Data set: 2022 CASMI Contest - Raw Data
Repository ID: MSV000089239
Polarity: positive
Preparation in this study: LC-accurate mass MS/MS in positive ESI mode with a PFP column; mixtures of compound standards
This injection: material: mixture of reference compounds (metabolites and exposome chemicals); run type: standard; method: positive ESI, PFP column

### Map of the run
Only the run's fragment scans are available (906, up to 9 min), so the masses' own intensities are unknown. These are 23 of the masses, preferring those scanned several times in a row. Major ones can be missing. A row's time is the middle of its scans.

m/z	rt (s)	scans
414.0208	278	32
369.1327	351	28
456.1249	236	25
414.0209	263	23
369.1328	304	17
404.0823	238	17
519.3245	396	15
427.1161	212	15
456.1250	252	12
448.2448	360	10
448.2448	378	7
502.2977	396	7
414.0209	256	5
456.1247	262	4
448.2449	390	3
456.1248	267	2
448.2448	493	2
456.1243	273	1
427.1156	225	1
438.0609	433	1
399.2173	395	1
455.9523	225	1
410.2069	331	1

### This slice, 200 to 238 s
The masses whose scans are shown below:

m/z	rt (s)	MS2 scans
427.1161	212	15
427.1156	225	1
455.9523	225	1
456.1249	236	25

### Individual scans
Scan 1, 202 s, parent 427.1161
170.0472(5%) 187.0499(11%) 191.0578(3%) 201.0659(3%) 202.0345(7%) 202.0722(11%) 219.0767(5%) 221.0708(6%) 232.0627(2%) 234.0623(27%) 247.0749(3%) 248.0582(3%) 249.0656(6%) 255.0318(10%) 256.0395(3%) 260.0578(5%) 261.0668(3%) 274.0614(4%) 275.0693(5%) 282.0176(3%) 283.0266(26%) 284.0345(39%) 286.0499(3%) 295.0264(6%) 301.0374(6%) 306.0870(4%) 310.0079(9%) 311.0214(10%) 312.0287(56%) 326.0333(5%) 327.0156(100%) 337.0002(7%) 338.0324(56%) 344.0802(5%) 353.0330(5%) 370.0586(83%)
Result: C21H19ClN4O4, [M+H]+: Lenvatinib or an isomer (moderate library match). COc1cc2nccc(Oc3ccc(NC(=O)NC4CC4)c(Cl)c3)c2cc1C(N)=O.
Peaks:
  170.0472 = C7H9ClN3+
  187.0499 = C10H7N2O2+
  201.0659 = C11H9N2O2+
  219.0767 = C11H11N2O3+
  255.0318 = C14H8ClN2O+
  283.0266 = C15H8ClN2O2+
  284.0345 = C15H9ClN2O2+•
  295.0264 = C16H8ClN2O2+
  306.0870 = C17H12N3O3+
  311.0214 = C16H8ClN2O3+
  312.0287 = C16H9ClN2O3+•
  326.0333 = C16H9ClN3O3+
  327.0156 = C16H8ClN2O4+
  338.0324 = C17H9ClN3O3+ (C4H11NO lost)
  344.0802 = C17H15ClN3O3+ (C4H5NO lost)
  353.0330 = C18H10ClN2O4+ (C3H10N2 lost)
  370.0586 = C18H13ClN3O4+ (C3H7N lost)

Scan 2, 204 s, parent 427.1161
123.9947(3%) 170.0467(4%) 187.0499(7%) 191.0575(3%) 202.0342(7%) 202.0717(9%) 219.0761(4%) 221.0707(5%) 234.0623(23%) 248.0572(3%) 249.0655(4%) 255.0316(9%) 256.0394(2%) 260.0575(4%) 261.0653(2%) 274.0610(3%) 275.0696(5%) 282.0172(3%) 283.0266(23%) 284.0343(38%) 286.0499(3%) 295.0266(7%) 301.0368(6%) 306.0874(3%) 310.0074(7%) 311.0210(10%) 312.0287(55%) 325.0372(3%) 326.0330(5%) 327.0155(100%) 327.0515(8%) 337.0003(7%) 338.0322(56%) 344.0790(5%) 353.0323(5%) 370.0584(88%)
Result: C21H19ClN4O4, seen as [M+H]+. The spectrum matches Lenvatinib, O(C)c1cc2nccc(Oc3ccc(NC(=O)NC4CC4)c(Cl)c3)c2cc1C(N)=O (MSI level 2). (Organoheterocyclic compounds > Quinolines and derivatives).
Peaks:
  187.0499 = C10H7N2O2+
  219.0761 = C11H11N2O3+ (*Oc1ccnc2cc(OC)c(C(N)=O)cc12)
  255.0316 = C14H8ClN2O+
  283.0266 = C15H8ClN2O2+
  284.0343 = C15H9ClN2O2+•
  295.0266 = C16H8ClN2O2+
  306.0874 = C17H12N3O3+
  311.0210 = C16H8ClN2O3+
  312.0287 = C16H9ClN2O3+•
  325.0372 = C17H10ClN2O3+
  326.0330 = C16H9ClN3O3+
  338.0322 = C17H9ClN3O3+ (C4H11NO lost)
  344.0790 = C17H15ClN3O3+ (*Nc1ccc(Oc2ccnc3cc(OC)c(C(N)=O)cc23)cc1Cl)
  353.0323 = C18H10ClN2O4+ (C3H10N2 lost)
  370.0584 = C18H13ClN3O4+ (*C(=O)Nc1ccc(Oc2ccnc3cc(OC)c(C(N)=O)cc23)cc1Cl)

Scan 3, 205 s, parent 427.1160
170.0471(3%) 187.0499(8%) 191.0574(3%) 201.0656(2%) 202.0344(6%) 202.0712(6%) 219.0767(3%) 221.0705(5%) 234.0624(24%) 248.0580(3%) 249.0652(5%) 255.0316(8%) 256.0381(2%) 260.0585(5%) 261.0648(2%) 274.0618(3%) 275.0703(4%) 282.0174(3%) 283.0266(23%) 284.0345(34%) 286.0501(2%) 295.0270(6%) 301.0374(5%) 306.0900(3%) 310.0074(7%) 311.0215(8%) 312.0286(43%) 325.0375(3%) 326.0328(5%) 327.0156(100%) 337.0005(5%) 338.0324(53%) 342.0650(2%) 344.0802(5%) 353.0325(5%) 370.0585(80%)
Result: [M+H]+ of C21H19ClN4O4. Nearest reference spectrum Lenvatinib, C1CC1NC(=O)Nc1ccc(Oc2ccnc3cc(OC)c(C(N)=O)cc23)cc1Cl; the fit is partial, so an isomer is as likely.
Peaks:
  170.0471 = C7H9ClN3+
  187.0499 = C10H7N2O2+
  201.0656 = C11H9N2O2+
  219.0767 = C11H11N2O3+
  234.0624 = C11H10N2O4+•
  255.0316 = C14H8ClN2O+
  283.0266 = C15H8ClN2O2+
  284.0345 = C15H9ClN2O2+•
  295.0270 = C16H8ClN2O2+
  311.0215 = C16H8ClN2O3+
  312.0286 = C16H9ClN2O3+•
  325.0375 = C17H10ClN2O3+
  326.0328 = C16H9ClN3O3+
  327.0156 = C16H8ClN2O4+
  338.0324 = C17H9ClN3O3+ (C4H11NO lost)
  344.0802 = C17H15ClN3O3+ (C4H5NO lost)
  353.0325 = C18H10ClN2O4+ (C3H10N2 lost)
  370.0585 = C18H13ClN3O4+ (C3H7N lost)

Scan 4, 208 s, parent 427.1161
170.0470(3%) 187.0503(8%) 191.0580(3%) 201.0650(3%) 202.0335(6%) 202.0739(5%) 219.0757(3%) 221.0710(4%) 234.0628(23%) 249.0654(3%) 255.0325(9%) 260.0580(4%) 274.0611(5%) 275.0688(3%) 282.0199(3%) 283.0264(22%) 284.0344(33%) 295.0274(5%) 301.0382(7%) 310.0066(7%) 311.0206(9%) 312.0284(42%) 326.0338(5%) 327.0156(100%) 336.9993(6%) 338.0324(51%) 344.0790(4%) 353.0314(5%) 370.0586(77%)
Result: C21H19ClN4O4, [M+H]+: Lenvatinib or an isomer (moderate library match). COc1cc2nccc(Oc3ccc(NC(=O)NC4CC4)c(Cl)c3)c2cc1C(N)=O. Class: Organoheterocyclic compounds > Quinolines and derivatives.
Peaks:
  170.0470 = C7H9ClN3+
  187.0503 = C10H7N2O2+
  201.0650 = C11H9N2O2+
  202.0739 = C8H13ClN3O+
  219.0757 = C11H11N2O3+
  234.0628 = C11H10N2O4+•
  255.0325 = C14H8ClN2O+
  275.0688 = C13H12ClN4O+
  283.0264 = C15H8ClN2O2+
  284.0344 = C15H9ClN2O2+•
  295.0274 = C16H8ClN2O2+
  327.0156 = C16H8ClN2O4+
  338.0324 = C17H9ClN3O3+ (C4H11NO lost)
  344.0790 = C17H15ClN3O3+ (C4H5NO lost)
  353.0314 = C18H10ClN2O4+ (C3H10N2 lost)
  370.0586 = C18H13ClN3O4+ (C3H7N lost)

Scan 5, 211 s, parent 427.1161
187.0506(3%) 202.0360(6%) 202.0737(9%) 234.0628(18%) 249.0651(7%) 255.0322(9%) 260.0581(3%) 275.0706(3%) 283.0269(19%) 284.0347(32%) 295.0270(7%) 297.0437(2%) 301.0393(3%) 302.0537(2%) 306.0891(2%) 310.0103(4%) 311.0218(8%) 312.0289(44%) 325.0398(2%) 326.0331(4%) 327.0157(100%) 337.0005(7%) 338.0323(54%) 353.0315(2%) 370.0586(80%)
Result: [M+H]+ of C21H19ClN4O4. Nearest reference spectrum Lenvatinib, COc1cc2nccc(Oc3ccc(NC(=O)NC4CC4)c(Cl)c3)c2cc1C(N)=O; the fit is partial, so an isomer is as likely. Class: Quinolines and derivatives.
Peaks:
  187.0506 = C10H7N2O2+
  202.0737 = C8H13ClN3O+
  234.0628 = C11H10N2O4+•
  255.0322 = C14H8ClN2O+
  275.0706 = C18H11O3+
  283.0269 = C15H8ClN2O2+
  284.0347 = C15H9ClN2O2+•
  295.0270 = C16H8ClN2O2+
  306.0891 = C16H17ClNO3+
  311.0218 = C16H8ClN2O3+
  312.0289 = C16H9ClN2O3+•
  326.0331 = C16H9ClN3O3+
  327.0157 = C16H8ClN2O4+
  338.0323 = C17H9ClN3O3+ (C4H11NO lost)
  353.0315 = C18H10ClN2O4+ (C3H10N2 lost)
  370.0586 = C18H13ClN3O4+ (C3H7N lost)

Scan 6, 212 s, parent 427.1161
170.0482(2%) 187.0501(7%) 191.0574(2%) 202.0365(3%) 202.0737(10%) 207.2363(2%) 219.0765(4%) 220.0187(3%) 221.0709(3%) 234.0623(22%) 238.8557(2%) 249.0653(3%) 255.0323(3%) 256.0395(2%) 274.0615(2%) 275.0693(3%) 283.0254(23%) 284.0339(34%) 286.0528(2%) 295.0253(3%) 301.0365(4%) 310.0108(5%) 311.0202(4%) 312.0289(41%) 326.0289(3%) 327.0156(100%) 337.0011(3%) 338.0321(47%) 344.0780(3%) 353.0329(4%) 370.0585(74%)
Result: [M+H]+ of C21H19ClN4O4. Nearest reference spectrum Lenvatinib, COc1cc2nccc(Oc3ccc(NC(=O)NC4CC4)c(Cl)c3)c2cc1C(N)=O; the fit is partial, so an isomer is as likely. Compound class: Organoheterocyclic compounds > Quinolines and derivatives.
Peaks:
  170.0482 = C7H9ClN3+
  187.0501 = C10H7N2O2+
  202.0737 = C8H13ClN3O+
  219.0765 = C11H11N2O3+
  255.0323 = C14H8ClN2O+
  284.0339 = C15H9ClN2O2+•
  312.0289 = C16H9ClN2O3+•
  327.0156 = C16H8ClN2O4+
  338.0321 = C17H9ClN3O3+ (C4H11NO lost)
  353.0329 = C18H10ClN2O4+ (C3H10N2 lost)
  370.0585 = C18H13ClN3O4+ (C3H7N lost)

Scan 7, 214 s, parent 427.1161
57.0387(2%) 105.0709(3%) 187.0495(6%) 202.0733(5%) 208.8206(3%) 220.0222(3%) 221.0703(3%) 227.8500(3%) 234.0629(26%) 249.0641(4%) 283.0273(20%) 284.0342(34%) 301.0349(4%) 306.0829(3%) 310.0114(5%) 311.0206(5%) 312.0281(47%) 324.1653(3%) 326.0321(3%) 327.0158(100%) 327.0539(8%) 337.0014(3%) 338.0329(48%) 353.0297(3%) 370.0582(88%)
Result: Level 3: C21H19ClN4O4 | [M+H]+ | Lenvatinib or isomer | COc1cc2nccc(Oc3ccc(NC(=O)NC4CC4)c(Cl)c3)c2cc1C(N)=O.
Peaks:
  187.0495 = C10H7N2O2+
  202.0733 = C8H13ClN3O+
  234.0629 = C8H13ClN3O3+
  283.0273 = C15H8ClN2O2+
  284.0342 = C15H9ClN2O2+•
  311.0206 = C16H8ClN2O3+
  326.0321 = C16H9ClN3O3+
  327.0158 = C16H8ClN2O4+
  327.0539 = C17H12ClN2O3+
  338.0329 = C17H9ClN3O3+ (C4H11NO lost)
  370.0582 = C18H13ClN3O4+ (C3H7N lost)

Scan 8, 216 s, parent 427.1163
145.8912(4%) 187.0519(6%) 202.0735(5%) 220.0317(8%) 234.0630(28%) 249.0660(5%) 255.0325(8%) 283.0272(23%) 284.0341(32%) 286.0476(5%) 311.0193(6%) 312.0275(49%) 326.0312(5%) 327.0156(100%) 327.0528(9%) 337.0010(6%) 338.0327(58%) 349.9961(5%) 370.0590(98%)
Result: Level 3: C21H19ClN4O4 | [M+H]+ | Lenvatinib or isomer | COc1cc2nccc(Oc3ccc(NC(=O)NC4CC4)c(Cl)c3)c2cc1C(N)=O.
Peaks:
  187.0519 = C9H12ClO2+
  202.0735 = C8H13ClN3O+
  234.0630 = C8H13ClN3O3+
  255.0325 = C14H8ClN2O+
  283.0272 = C15H8ClN2O2+
  284.0341 = C15H9ClN2O2+•
  327.0156 = C16H8ClN2O4+
  327.0528 = C17H12ClN2O3+
  338.0327 = C17H9ClN3O3+ (C4H11NO lost)
  370.0590 = C18H13ClN3O4+ (C3H7N lost)

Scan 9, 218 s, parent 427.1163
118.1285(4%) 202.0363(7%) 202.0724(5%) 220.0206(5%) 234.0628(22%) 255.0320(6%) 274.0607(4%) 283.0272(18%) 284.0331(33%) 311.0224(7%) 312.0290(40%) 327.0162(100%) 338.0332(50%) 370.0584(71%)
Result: Formula C21H19ClN4O4, ion [M+H]+. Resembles Lenvatinib (COc1cc2nccc(Oc3ccc(NC(=O)NC4CC4)c(Cl)c3)c2cc1C(N)=O) but not peak for peak; possibly an isomer. (Organoheterocyclic compounds > Quinolines and derivatives).
Peaks:
  234.0628 = C11H10N2O4+•
  255.0320 = C14H8ClN2O+
  283.0272 = C15H8ClN2O2+
  311.0224 = C16H8ClN2O3+
  312.0290 = C16H9ClN2O3+•
  327.0162 = C16H8ClN2O4+
  338.0332 = C17H9ClN3O3+ (C4H11NO lost)
  370.0584 = C18H13ClN3O4+ (C3H7N lost)

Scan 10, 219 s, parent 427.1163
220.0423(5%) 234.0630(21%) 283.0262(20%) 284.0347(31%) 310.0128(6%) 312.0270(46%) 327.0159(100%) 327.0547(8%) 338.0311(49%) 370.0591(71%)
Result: C21H19ClN4O4, seen as [M+H]+; assigned to Lenvatinib, COc1cc2nccc(Oc3ccc(NC(=O)NC4CC4)c(Cl)c3)c2cc1C(N)=O. Confidence 1.00. Likely class: Benzene and substituted derivatives.
Ranked candidates for C21H19ClN4O4 [M+H]+:
  100% Lenvatinib, COc1cc2nccc(Oc3ccc(NC(=O)NC4CC4)c(Cl)c3)c2cc1C(N)=O
  0% not listed
Peaks:
  234.0630 = C8H13ClN3O3+
  283.0262 = C15H8ClN2O2+
  284.0347 = C15H9ClN2O2+•
  327.0159 = C16H8ClN2O4+
  370.0591 = C18H13ClN3O4+ (*C(=O)Nc1ccc(Oc2ccnc3cc(OC)c(C(N)=O)cc23)cc1Cl)

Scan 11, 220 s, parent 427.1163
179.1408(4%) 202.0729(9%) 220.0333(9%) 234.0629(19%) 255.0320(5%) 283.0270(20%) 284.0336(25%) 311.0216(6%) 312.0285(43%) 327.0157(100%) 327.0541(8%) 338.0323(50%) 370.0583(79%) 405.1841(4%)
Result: C21H19ClN4O4, [M+H]+: Lenvatinib or an isomer (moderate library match). c1(OC)cc2nccc(Oc3ccc(NC(=O)NC4CC4)c(Cl)c3)c2cc1C(N)=O. Class: Quinolines and derivatives.
Peaks:
  234.0629 = C11H10N2O4+•
  283.0270 = C15H8ClN2O2+
  284.0336 = C15H9ClN2O2+•
  312.0285 = C16H9ClN2O3+•
  327.0157 = C16H8ClN2O4+
  338.0323 = C17H9ClN3O3+ (C4H11NO lost)
  370.0583 = C18H13ClN3O4+ (C3H7N lost)

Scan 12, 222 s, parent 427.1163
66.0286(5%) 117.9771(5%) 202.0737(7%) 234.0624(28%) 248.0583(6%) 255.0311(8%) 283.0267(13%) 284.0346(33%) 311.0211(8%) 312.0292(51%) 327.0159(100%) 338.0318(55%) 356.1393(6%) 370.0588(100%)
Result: [M+H]+ of C21H19ClN4O4. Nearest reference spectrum Lenvatinib, COc1cc2nccc(Oc3ccc(NC(=O)NC4CC4)c(Cl)c3)c2cc1C(N)=O; the fit is partial, so an isomer is as likely.
Peaks:
  202.0737 = C8H13ClN3O+
  234.0624 = C11H10N2O4+•
  283.0267 = C15H8ClN2O2+
  284.0346 = C15H9ClN2O2+•
  312.0292 = C16H9ClN2O3+•
  327.0159 = C16H8ClN2O4+
  338.0318 = C17H9ClN3O3+ (C4H11NO lost)
  370.0588 = C18H13ClN3O4+ (C3H7N lost)

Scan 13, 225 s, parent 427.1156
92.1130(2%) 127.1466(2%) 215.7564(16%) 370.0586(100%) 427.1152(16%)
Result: C21H19ClN4O4, seen as [M+H]+; assigned to Lenvatinib, COc1cc2nccc(Oc3ccc(NC(=O)NC4CC4)c(Cl)c3)c2cc1C(N)=O. Confidence 0.92.
Ranked candidates for C21H19ClN4O4 [M+H]+:
  92% Lenvatinib, COc1cc2nccc(Oc3ccc(NC(=O)NC4CC4)c(Cl)c3)c2cc1C(N)=O
  8% not listed
Peaks:
  370.0586 = C18H13ClN3O4+ (*C(=O)Nc1ccc(Oc2ccnc3cc(OC)c(C(N)=O)cc23)cc1Cl)
  427.1152 = C21H20ClN4O4+ (precursor)

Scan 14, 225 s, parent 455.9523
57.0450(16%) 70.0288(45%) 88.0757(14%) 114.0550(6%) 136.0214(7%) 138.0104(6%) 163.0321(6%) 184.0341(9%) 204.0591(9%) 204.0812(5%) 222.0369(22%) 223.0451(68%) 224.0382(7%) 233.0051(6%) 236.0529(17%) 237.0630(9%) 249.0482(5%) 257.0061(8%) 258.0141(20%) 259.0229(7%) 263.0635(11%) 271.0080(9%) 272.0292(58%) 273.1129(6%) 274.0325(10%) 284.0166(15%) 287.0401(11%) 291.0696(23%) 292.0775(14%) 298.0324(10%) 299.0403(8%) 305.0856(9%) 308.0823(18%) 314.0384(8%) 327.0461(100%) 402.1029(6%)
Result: By mass alone: 114.0550 C5H8NO2+, 88.0757 C4H10NO+, 70.0288 C3H4NO+, 57.0450 C2H5N2+.

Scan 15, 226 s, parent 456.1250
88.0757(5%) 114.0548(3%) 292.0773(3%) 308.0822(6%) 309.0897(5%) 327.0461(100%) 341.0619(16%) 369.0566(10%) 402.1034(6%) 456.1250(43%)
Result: Level 2: Apafant | C22H22ClN5O2S | [M+H]+ | Cc1nnc2n1-c1sc(CCC(=O)N3CCOCC3)cc1C(c1ccccc1Cl)=NC2.
Peaks:
  88.0757 = C4H10NO+ (*N1CCOCC1)
  114.0548 = C5H8NO2+ (*C(=O)N1CCOCC1)
  309.0897 = C17H14ClN4+
  327.0461 = C16H12ClN4S+ (*Cc1cc2c(s1)-n1c(C)nnc1CN=C2c1ccccc1Cl)
  341.0619 = C17H14ClN4S+ (*CCc1cc2c(s1)-n1c(C)nnc1CN=C2c1ccccc1Cl)
  369.0566 = C18H14ClN4OS+ (*C(=O)CCc1cc2c(s1)-n1c(C)nnc1CN=C2c1ccccc1Cl)
  402.1034 = C20H21ClN3O2S+ (C2H2N2 lost)
  456.1250 = C22H23ClN5O2S+ (precursor)

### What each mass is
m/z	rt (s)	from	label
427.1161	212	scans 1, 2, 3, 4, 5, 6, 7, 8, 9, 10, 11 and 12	putatively Lenvatinib, C21H19ClN4O4 [M+H]+
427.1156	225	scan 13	Lenvatinib, C21H19ClN4O4 [M+H]+
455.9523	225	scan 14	unlabelled
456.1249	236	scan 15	putatively Apafant, C22H22ClN5O2S [M+H]+